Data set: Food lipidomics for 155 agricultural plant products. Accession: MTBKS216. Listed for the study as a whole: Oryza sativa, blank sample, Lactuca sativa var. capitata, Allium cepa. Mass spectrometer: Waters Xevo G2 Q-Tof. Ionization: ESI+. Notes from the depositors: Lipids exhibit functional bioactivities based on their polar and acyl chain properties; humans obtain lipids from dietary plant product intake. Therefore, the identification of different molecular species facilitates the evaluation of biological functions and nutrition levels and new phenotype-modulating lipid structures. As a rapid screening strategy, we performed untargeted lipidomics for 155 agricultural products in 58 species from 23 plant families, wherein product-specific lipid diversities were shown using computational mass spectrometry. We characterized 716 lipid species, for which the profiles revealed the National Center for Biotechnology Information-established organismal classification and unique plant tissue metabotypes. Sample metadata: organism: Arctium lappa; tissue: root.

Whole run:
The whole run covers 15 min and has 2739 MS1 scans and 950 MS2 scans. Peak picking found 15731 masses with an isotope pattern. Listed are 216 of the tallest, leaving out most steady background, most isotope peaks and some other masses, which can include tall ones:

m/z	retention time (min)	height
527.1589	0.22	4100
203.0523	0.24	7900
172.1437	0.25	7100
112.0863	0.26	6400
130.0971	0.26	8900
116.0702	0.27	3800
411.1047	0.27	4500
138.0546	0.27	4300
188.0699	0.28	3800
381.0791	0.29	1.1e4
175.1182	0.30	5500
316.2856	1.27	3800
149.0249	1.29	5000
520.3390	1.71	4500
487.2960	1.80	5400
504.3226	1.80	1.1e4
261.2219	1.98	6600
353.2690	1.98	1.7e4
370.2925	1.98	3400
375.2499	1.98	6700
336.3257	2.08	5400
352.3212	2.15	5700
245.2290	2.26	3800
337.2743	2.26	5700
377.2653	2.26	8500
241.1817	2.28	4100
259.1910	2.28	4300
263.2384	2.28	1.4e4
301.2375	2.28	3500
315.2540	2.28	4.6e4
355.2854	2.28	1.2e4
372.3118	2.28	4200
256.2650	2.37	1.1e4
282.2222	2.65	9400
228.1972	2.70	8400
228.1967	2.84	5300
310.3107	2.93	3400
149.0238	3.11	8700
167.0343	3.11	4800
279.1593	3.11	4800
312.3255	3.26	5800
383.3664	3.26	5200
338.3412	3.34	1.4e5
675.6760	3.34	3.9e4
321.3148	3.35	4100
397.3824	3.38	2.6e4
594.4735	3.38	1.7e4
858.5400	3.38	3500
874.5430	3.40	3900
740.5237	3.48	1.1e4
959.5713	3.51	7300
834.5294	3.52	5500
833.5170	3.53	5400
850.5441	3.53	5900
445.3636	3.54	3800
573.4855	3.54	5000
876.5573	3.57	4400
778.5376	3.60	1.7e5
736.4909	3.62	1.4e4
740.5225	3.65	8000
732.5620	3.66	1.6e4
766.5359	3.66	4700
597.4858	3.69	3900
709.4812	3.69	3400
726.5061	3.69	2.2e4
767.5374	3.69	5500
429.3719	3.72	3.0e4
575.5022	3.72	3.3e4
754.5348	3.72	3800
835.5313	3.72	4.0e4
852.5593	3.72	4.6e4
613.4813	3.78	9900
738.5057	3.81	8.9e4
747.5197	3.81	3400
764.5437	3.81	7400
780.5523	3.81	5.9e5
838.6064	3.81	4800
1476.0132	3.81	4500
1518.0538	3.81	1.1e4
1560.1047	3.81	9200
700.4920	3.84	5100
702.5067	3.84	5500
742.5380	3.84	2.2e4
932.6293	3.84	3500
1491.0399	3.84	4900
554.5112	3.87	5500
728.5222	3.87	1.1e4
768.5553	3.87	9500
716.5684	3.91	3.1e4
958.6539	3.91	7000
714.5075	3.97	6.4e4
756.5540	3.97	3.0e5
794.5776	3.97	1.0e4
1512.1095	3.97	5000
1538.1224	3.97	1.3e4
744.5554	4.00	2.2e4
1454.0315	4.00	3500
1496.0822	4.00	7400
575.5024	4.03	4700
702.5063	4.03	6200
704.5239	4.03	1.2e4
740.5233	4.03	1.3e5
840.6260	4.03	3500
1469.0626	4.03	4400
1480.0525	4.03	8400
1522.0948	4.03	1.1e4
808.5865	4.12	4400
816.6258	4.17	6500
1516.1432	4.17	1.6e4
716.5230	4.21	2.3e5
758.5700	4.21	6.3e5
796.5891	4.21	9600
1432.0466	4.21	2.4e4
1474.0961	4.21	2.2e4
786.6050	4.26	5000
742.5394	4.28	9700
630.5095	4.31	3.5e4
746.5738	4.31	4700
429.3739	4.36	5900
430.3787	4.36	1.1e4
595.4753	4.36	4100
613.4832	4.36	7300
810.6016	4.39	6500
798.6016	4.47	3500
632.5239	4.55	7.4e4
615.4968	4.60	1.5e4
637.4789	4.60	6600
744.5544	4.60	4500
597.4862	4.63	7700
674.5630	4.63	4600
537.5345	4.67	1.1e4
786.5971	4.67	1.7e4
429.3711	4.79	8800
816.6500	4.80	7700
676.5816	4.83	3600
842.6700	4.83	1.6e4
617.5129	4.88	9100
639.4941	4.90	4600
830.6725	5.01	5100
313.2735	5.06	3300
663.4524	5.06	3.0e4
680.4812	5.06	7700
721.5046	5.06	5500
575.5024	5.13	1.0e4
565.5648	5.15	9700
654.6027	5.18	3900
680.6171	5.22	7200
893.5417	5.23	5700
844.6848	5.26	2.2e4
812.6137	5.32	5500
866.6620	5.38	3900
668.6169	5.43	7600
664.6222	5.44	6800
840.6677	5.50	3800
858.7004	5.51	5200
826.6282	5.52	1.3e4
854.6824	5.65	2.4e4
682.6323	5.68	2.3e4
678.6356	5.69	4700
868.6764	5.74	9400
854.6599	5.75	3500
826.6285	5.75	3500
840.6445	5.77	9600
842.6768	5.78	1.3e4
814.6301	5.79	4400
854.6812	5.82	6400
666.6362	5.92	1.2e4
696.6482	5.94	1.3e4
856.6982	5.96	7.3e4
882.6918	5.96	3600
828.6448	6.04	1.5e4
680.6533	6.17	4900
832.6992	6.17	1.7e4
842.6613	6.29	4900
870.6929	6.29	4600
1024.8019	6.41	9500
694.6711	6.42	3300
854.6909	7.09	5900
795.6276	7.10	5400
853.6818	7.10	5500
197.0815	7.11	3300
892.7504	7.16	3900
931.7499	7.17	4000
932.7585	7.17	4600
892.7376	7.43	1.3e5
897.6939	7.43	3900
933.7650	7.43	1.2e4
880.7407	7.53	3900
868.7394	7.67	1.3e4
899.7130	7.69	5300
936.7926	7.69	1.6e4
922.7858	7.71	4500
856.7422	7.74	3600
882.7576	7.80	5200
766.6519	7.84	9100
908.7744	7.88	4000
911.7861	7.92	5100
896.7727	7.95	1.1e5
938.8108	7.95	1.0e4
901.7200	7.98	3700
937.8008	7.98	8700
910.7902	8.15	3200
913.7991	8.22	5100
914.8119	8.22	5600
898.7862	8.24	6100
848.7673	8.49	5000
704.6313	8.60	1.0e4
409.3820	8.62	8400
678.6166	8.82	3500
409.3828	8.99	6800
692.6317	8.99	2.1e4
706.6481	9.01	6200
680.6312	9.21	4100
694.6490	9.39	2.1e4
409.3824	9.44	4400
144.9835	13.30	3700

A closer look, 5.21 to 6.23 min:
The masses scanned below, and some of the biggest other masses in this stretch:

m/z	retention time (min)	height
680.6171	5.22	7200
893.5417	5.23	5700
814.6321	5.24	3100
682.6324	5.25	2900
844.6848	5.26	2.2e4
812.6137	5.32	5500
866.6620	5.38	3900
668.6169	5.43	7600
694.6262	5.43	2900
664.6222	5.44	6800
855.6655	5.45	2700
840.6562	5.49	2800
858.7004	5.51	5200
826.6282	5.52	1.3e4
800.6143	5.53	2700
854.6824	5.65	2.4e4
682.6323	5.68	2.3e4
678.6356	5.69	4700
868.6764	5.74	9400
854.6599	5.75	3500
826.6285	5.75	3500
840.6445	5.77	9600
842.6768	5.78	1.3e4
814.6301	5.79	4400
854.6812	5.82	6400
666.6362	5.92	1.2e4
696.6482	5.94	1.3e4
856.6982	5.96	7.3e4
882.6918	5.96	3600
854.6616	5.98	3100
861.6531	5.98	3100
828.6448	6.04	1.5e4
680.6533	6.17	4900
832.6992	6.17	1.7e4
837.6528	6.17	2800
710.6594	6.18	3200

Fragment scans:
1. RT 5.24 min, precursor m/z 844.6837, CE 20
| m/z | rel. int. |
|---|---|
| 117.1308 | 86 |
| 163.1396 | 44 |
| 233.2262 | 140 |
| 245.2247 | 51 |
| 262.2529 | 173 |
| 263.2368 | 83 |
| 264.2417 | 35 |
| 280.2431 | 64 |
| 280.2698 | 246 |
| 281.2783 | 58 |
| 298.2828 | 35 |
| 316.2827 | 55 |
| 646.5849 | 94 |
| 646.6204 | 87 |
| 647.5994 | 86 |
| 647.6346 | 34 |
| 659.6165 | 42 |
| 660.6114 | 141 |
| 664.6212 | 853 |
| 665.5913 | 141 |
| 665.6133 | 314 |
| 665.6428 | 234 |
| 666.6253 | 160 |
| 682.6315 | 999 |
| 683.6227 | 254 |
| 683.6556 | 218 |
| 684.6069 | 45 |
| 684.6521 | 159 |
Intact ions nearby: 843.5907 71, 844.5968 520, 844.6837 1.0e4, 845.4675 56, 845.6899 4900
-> Fragments: 683.6227 C42H83O6+, 682.6315 C42H84NO5+, 665.6133 C42H81O5+, 664.6212 C42H82NO4+. Probably HexCer 42:1;O4, C48H93NO10, as [M+H]+.

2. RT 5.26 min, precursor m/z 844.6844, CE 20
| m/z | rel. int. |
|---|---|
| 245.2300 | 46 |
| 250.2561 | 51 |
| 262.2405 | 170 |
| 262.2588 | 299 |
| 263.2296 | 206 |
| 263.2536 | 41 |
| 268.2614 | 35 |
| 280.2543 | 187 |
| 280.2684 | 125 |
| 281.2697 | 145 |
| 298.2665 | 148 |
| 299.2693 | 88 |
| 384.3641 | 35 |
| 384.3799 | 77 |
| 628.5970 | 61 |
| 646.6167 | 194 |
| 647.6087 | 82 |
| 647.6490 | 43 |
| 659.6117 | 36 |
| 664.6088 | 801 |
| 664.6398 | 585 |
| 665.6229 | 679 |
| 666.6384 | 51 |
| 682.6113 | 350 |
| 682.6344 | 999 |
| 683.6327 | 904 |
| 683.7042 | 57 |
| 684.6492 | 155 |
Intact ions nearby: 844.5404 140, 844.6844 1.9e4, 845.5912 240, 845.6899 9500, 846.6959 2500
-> Tentatively the lipid HexCer 42:1;O4 (C48H93NO10, [M+H]+). A better scan would help confirm this.

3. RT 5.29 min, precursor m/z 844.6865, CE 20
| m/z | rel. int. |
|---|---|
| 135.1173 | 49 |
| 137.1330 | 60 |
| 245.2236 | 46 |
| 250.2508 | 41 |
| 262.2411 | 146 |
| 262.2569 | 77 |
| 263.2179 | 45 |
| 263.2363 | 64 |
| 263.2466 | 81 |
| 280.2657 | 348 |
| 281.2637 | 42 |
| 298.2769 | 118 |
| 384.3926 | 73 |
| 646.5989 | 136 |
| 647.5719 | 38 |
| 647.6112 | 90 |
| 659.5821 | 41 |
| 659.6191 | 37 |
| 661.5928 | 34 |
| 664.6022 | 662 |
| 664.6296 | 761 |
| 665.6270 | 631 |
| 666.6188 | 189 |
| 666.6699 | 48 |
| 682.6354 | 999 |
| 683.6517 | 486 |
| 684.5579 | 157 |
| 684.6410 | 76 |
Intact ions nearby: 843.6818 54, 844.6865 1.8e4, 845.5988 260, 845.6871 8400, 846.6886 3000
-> Ion C48H94NO10+, likely [M+H]+ of C48H93NO10; structure open. Likely class: Sphingolipids. A better scan would help confirm this.

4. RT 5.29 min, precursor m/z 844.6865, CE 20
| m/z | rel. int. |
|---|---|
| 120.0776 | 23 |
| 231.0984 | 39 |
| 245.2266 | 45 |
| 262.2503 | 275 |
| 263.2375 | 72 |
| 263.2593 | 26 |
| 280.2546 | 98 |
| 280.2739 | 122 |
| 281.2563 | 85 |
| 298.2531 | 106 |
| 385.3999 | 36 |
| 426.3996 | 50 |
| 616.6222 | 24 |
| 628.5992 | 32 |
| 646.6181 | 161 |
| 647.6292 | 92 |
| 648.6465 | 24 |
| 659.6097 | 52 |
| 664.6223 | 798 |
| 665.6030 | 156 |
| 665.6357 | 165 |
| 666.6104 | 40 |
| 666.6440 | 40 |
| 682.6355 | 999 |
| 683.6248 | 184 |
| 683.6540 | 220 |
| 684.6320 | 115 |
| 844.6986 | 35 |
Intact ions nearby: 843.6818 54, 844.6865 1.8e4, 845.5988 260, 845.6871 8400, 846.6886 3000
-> Probably HexCer 42:1;O4, C48H93NO10, as [M+H]+.

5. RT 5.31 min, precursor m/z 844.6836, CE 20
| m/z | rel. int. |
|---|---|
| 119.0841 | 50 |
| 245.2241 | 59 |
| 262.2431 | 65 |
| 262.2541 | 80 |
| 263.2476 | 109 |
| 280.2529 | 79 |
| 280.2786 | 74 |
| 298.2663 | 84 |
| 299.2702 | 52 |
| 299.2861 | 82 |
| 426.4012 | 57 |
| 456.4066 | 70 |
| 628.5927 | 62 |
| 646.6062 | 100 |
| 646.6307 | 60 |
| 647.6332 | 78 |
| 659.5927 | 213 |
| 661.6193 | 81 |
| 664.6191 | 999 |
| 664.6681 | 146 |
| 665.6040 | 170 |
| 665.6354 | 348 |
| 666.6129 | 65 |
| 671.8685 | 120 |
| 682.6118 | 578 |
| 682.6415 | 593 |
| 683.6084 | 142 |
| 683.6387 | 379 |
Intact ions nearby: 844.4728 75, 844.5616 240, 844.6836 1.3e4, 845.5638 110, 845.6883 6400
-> Ion C48H94NO10+, likely [M+H]+ of C48H93NO10; structure open.

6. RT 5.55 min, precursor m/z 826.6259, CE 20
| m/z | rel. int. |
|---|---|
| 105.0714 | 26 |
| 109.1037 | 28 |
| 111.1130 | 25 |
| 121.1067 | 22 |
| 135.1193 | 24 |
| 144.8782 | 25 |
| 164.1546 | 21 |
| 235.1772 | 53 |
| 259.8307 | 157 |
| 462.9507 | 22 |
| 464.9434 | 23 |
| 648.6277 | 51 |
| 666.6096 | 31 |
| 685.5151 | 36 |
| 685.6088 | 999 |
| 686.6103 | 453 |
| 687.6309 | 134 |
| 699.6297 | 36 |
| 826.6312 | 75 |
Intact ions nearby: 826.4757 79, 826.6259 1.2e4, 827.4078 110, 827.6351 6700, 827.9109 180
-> Probably PE 42:3, C47H88NO8P, as [M+H]+. A better scan would help confirm this.

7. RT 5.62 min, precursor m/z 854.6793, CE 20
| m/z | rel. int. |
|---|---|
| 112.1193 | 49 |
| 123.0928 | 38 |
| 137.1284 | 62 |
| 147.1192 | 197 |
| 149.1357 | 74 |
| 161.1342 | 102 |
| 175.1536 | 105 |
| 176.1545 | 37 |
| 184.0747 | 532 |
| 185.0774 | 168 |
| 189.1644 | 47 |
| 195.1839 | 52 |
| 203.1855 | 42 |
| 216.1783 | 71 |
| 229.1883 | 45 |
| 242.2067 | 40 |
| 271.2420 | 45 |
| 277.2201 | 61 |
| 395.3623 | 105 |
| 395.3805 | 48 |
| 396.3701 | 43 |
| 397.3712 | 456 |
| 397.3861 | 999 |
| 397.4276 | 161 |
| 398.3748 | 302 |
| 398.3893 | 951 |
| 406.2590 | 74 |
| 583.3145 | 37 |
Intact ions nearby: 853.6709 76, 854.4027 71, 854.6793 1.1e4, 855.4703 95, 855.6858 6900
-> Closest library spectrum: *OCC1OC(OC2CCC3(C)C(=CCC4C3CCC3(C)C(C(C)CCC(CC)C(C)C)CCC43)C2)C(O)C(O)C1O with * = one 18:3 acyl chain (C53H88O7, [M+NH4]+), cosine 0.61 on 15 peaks; too weak to name it. No formula scored well.

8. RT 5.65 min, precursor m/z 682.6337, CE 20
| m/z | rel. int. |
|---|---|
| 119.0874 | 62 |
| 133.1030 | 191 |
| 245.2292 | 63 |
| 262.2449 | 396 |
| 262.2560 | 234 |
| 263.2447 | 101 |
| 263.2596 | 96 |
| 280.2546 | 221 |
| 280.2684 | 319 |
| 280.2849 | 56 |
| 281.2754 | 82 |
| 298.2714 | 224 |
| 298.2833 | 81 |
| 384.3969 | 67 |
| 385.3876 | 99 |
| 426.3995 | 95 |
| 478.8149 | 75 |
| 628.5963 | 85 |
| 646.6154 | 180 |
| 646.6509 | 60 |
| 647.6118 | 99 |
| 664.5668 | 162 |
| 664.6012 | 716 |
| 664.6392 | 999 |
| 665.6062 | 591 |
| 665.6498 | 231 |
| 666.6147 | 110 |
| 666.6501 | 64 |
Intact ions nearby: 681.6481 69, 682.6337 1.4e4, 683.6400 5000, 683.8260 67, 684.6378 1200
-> Assigned ions: 665.6062 C42H81O5+, 298.2714 C18H36NO2+, 133.1030 C10H13+. Ion formula probably C42H84NO5+. Much of the strong signal is not assigned to this ion.

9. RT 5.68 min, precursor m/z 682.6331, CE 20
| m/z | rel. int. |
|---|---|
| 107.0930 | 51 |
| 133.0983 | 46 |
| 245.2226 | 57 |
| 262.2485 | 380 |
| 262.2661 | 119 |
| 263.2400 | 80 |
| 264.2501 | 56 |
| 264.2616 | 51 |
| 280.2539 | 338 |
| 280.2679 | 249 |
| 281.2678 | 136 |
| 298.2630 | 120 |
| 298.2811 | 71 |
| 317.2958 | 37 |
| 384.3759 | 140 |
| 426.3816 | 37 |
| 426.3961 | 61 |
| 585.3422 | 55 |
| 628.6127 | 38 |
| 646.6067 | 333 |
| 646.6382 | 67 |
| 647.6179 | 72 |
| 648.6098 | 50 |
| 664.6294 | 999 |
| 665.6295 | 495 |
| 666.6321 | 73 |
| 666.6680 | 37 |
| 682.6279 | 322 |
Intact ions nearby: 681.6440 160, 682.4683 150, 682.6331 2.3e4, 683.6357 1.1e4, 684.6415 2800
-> Ion C42H84NO5+, likely [M+H]+ of C42H83NO5; structure open. A better scan would help confirm this.

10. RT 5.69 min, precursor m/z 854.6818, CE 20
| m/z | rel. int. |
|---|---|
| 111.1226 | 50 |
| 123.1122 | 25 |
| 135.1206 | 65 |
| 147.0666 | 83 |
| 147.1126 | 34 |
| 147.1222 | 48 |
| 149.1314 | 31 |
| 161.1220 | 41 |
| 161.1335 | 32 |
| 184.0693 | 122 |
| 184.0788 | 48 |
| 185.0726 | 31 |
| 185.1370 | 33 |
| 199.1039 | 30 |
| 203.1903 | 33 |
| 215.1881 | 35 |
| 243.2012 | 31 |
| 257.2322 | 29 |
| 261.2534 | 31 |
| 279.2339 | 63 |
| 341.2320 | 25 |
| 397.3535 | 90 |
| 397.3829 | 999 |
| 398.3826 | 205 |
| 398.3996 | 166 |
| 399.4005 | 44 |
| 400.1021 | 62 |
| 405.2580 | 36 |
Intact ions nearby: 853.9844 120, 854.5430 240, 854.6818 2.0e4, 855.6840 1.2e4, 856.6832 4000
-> Ion formula probably C53H92NO7+. Likely class: Steroids and steroid derivatives.

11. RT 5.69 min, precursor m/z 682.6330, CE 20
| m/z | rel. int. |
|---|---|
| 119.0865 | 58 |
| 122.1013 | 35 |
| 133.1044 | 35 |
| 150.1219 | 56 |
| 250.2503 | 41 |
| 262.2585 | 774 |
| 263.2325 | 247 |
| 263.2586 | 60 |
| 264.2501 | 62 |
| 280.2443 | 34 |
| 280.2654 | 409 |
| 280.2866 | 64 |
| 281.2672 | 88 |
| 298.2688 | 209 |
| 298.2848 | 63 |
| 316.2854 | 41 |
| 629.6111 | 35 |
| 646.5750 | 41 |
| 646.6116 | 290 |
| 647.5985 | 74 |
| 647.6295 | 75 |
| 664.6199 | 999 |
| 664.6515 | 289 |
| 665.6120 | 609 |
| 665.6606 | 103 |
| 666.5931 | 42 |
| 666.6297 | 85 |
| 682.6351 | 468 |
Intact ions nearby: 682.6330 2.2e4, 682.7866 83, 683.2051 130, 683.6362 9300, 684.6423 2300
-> Ion C42H84NO5+, likely [M+H]+ of C42H83NO5; structure open. A better scan would help confirm this.

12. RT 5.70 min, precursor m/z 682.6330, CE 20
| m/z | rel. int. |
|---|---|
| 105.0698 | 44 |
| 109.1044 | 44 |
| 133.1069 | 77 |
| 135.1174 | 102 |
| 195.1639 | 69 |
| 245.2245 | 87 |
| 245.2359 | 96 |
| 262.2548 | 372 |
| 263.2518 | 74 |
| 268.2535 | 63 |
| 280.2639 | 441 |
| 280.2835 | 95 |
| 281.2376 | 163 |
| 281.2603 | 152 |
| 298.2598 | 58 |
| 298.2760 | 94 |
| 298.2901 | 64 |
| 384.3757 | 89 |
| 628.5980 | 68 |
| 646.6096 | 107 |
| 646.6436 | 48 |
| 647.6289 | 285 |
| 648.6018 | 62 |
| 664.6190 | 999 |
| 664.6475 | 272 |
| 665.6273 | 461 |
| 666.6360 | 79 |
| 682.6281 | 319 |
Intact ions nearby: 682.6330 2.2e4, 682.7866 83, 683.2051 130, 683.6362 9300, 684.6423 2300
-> Ion C42H84NO5+, likely [M+H]+ of C42H83NO5; structure open. Likely class: Sphingolipids.

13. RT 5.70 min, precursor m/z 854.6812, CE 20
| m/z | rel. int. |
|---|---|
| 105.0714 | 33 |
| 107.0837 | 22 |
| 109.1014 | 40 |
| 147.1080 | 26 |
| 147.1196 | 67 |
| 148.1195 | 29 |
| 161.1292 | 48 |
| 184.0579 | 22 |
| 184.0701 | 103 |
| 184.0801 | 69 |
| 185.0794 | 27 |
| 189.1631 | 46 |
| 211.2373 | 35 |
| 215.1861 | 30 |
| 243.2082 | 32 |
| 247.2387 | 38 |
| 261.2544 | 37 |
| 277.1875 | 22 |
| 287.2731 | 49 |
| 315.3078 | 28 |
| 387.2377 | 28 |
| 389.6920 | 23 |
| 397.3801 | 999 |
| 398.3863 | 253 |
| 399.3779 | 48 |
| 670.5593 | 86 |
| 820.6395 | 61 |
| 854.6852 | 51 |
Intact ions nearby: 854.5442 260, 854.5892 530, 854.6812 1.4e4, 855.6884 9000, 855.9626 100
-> Fragment formulas: 670.5593 C39H76NO7+, 397.3801 C29H49+, 184.0801 C5H14NO6+. Likely CCC=CCC=CCC=CCCCCCCCC(=O)OCC1OC(OC2CCC3(C)C(=CCC4C3CCC3(C)C(C(C)CCC(CC)C(C)C)CCC43)C2)C(O)C(O)C1O or a close isomer (C53H88O7, [M+NH4]+). Likely class: Steroids and steroid derivatives.
Structure candidates for C53H88O7 [M+NH4]+, most likely first: CCC=CCC=CCC=CCCCCCCCC(=O)OCC1OC(OC2CCC3(C)C(=CCC4C3CCC3(C)C(C(C)CCC(CC)C(C)C)CCC43)C2)C(O)C(O)C1O (0.16); CCCCCCC=CCC=CCCCCCCCC(=O)OCC1OC(OC2CCC3(C)C(=CCC4C3CCC3(C)C(C(C)C=CC(C)C(C)C)CCC43)C2)C(O)C(O)C1O (0.05); C=C(C)C(CC)CCC(C)C1CCC2C3CC=C4CC(OC5OC(COC(=O)CCCCCCCC=CCC=CCCCCC)C(O)C(O)C5O)CCC4(C)C3CCC12C (0.03); other (0.76)

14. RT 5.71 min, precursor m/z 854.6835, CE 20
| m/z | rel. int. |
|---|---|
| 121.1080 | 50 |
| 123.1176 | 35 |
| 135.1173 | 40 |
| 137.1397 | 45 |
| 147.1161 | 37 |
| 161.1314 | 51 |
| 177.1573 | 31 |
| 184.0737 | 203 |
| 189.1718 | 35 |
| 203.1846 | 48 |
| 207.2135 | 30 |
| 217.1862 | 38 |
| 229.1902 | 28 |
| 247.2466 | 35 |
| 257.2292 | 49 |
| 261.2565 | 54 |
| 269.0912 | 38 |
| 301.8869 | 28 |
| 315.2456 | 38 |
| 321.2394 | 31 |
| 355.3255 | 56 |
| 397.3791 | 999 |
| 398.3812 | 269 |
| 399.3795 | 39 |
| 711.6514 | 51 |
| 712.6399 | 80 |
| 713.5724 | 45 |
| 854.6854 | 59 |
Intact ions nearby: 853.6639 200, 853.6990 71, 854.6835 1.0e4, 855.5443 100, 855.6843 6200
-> Assigned ions: 397.3791 C29H49+, 261.2565 C19H33+, 257.2292 C19H29+, 161.1314 C12H17+. Ion C53H92NO7+, likely [M+NH4]+ of C53H88O7; structure open. Likely class: Steroids and steroid derivatives.

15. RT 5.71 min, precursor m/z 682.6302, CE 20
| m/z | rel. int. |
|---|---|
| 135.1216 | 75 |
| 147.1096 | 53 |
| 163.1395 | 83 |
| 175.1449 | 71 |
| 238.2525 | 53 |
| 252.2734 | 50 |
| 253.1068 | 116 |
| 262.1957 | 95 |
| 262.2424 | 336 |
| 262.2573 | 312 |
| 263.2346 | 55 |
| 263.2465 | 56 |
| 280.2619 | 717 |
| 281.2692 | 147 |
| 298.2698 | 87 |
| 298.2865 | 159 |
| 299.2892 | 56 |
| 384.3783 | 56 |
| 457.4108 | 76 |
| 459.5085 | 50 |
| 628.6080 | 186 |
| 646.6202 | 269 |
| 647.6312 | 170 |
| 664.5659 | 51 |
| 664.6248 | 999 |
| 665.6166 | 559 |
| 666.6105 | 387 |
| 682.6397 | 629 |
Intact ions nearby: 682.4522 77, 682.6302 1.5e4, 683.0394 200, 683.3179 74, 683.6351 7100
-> Fragments: 666.6105 C41H80NO5+, 664.6248 C42H82NO4+, 280.2619 C18H34NO+. Ion formula probably C42H84NO5+.

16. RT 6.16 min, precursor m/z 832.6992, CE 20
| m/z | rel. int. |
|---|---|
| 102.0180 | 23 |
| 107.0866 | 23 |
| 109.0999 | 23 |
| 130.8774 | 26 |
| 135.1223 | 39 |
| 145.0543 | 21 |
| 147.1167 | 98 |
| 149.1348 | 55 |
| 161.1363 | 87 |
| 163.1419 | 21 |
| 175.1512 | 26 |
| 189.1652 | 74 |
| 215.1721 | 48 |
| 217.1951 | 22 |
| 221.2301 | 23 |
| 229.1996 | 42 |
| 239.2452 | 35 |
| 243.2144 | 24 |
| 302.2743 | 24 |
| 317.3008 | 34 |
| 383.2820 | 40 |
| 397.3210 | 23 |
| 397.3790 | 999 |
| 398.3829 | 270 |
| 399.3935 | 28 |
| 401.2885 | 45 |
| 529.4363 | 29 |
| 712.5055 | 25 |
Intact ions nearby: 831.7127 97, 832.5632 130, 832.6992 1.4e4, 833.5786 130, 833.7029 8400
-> Assigned ions: 397.3790 C29H49+, 189.1652 C14H21+, 147.1167 C11H15+. Likely Sitoindoside I, CCCCCCCCCCCCCCCC(=O)OCC1OC(OC2CCC3(C)C(=CCC4C3CCC3(C)C(C(C)CCC(CC)C(C)C)CCC43)C2)C(O)C(O)C1O or a close isomer (C51H90O7, [M+NH4]+). Likely class: Steroids and steroid derivatives.

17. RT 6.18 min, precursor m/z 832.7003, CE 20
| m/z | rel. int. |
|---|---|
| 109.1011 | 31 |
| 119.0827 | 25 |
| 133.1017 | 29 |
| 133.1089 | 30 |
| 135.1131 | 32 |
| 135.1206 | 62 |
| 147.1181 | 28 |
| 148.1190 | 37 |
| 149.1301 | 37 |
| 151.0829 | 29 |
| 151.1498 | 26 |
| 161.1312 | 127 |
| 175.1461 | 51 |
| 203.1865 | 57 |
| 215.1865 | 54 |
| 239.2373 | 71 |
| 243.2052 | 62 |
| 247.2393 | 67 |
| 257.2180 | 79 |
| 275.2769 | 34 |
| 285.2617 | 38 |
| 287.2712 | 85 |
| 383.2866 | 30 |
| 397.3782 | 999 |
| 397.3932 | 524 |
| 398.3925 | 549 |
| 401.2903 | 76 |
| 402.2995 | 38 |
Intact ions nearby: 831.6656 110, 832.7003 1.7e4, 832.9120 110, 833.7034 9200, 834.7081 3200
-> The ion is C51H94NO7+. Likely class: Steroids and steroid derivatives.

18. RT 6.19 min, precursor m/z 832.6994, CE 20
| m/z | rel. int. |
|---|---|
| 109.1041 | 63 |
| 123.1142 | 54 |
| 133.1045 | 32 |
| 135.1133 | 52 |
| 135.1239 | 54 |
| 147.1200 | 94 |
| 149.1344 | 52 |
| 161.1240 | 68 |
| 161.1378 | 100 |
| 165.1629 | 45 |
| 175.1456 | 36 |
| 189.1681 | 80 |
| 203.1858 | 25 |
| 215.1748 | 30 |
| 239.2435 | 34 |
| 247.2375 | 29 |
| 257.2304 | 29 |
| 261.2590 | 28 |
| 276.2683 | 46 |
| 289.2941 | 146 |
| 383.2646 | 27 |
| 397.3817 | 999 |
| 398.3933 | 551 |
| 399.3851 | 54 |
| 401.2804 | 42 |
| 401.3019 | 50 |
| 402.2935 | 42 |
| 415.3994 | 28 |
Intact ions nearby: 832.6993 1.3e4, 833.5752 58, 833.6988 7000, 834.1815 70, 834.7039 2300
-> Fragment formulas: 401.3019 C26H41O3+, 397.3817 C29H49+. Likely Sitoindoside I, CCCCCCCCCCCCCCCC(=O)OCC1OC(OC2CCC3(C)C(=CCC4C3CCC3(C)C(C(C)CCC(CC)C(C)C)CCC43)C2)C(O)C(O)C1O or a close isomer (C51H90O7, [M+NH4]+). Likely class: Steroids and steroid derivatives.
Structure candidates for C51H90O7 [M+NH4]+, most likely first: Sitoindoside I, CCCCCCCCCCCCCCCC(=O)OCC1OC(OC2CCC3(C)C(=CCC4C3CCC3(C)C(C(C)CCC(CC)C(C)C)CCC43)C2)C(O)C(O)C1O (0.42); CCCCCCCCCCCCCCCC(=O)OCC1OC(O)C(O)C(OC2CCC3(C)C(=CCC4C3CCC3(C)C(C(C)CCC(CC)C(C)C)CCC43)C2)C1O (0.04); other (0.54)

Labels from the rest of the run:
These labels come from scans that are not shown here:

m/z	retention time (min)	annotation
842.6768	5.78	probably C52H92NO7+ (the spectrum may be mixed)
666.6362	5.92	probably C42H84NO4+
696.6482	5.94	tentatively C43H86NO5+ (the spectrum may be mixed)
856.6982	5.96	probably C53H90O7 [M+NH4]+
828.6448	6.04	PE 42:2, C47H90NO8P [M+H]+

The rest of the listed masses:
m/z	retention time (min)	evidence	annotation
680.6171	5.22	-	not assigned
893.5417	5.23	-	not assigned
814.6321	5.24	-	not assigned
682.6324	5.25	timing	probably an in-source fragment of the molecule that gives 844.6848 (likely HexCer 42:1;O4)
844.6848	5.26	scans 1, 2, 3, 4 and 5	likely HexCer 42:1;O4, C48H93NO10 [M+H]+
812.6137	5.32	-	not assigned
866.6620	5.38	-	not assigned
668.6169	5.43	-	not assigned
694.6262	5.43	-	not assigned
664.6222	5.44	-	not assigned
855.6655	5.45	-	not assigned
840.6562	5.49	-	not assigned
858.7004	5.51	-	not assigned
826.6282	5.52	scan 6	likely PE 42:3, C47H88NO8P [M+H]+
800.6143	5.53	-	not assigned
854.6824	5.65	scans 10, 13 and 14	likely CCC=CCC=CCC=CCCCCCCCC(=O)OCC1OC(OC2CCC3(C)C(=CCC4C3CCC3(C)C(C(C)CCC(CC)C(C)C)CCC43)C2)C(O)C(O)C1O or an isomer, C53H88O7 [M+NH4]+
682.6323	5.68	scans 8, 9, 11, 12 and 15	probably C42H83NO5 [M+H]+
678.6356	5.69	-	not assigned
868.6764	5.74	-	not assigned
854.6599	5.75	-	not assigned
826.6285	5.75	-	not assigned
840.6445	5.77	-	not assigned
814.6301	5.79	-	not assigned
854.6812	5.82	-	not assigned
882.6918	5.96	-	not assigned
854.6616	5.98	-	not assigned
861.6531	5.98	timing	probably [M+Na]+ of the molecule that gives 856.6982 (C53H90O7)
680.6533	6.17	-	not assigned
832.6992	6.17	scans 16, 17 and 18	likely Sitoindoside I or an isomer, C51H90O7 [M+NH4]+
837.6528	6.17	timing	probably [M+Na]+ of the molecule that gives 832.6992 (likely Sitoindoside I or an isomer)
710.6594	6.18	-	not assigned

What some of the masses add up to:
- At 5.26 min, 2 masses probably come from one molecule, likely HexCer 42:1;O4 (C48H93NO10): 844.6848 [M+H]+ and 682.6324 fragment.
- At 5.96 min, 2 masses probably come from one molecule, C53H90O7: 856.6982 [M+NH4]+ and 861.6531 [M+Na]+.
- At 6.17 min, 2 masses probably come from one molecule, likely Sitoindoside I or an isomer (C51H90O7): 832.6992 [M+NH4]+ and 837.6528 [M+Na]+.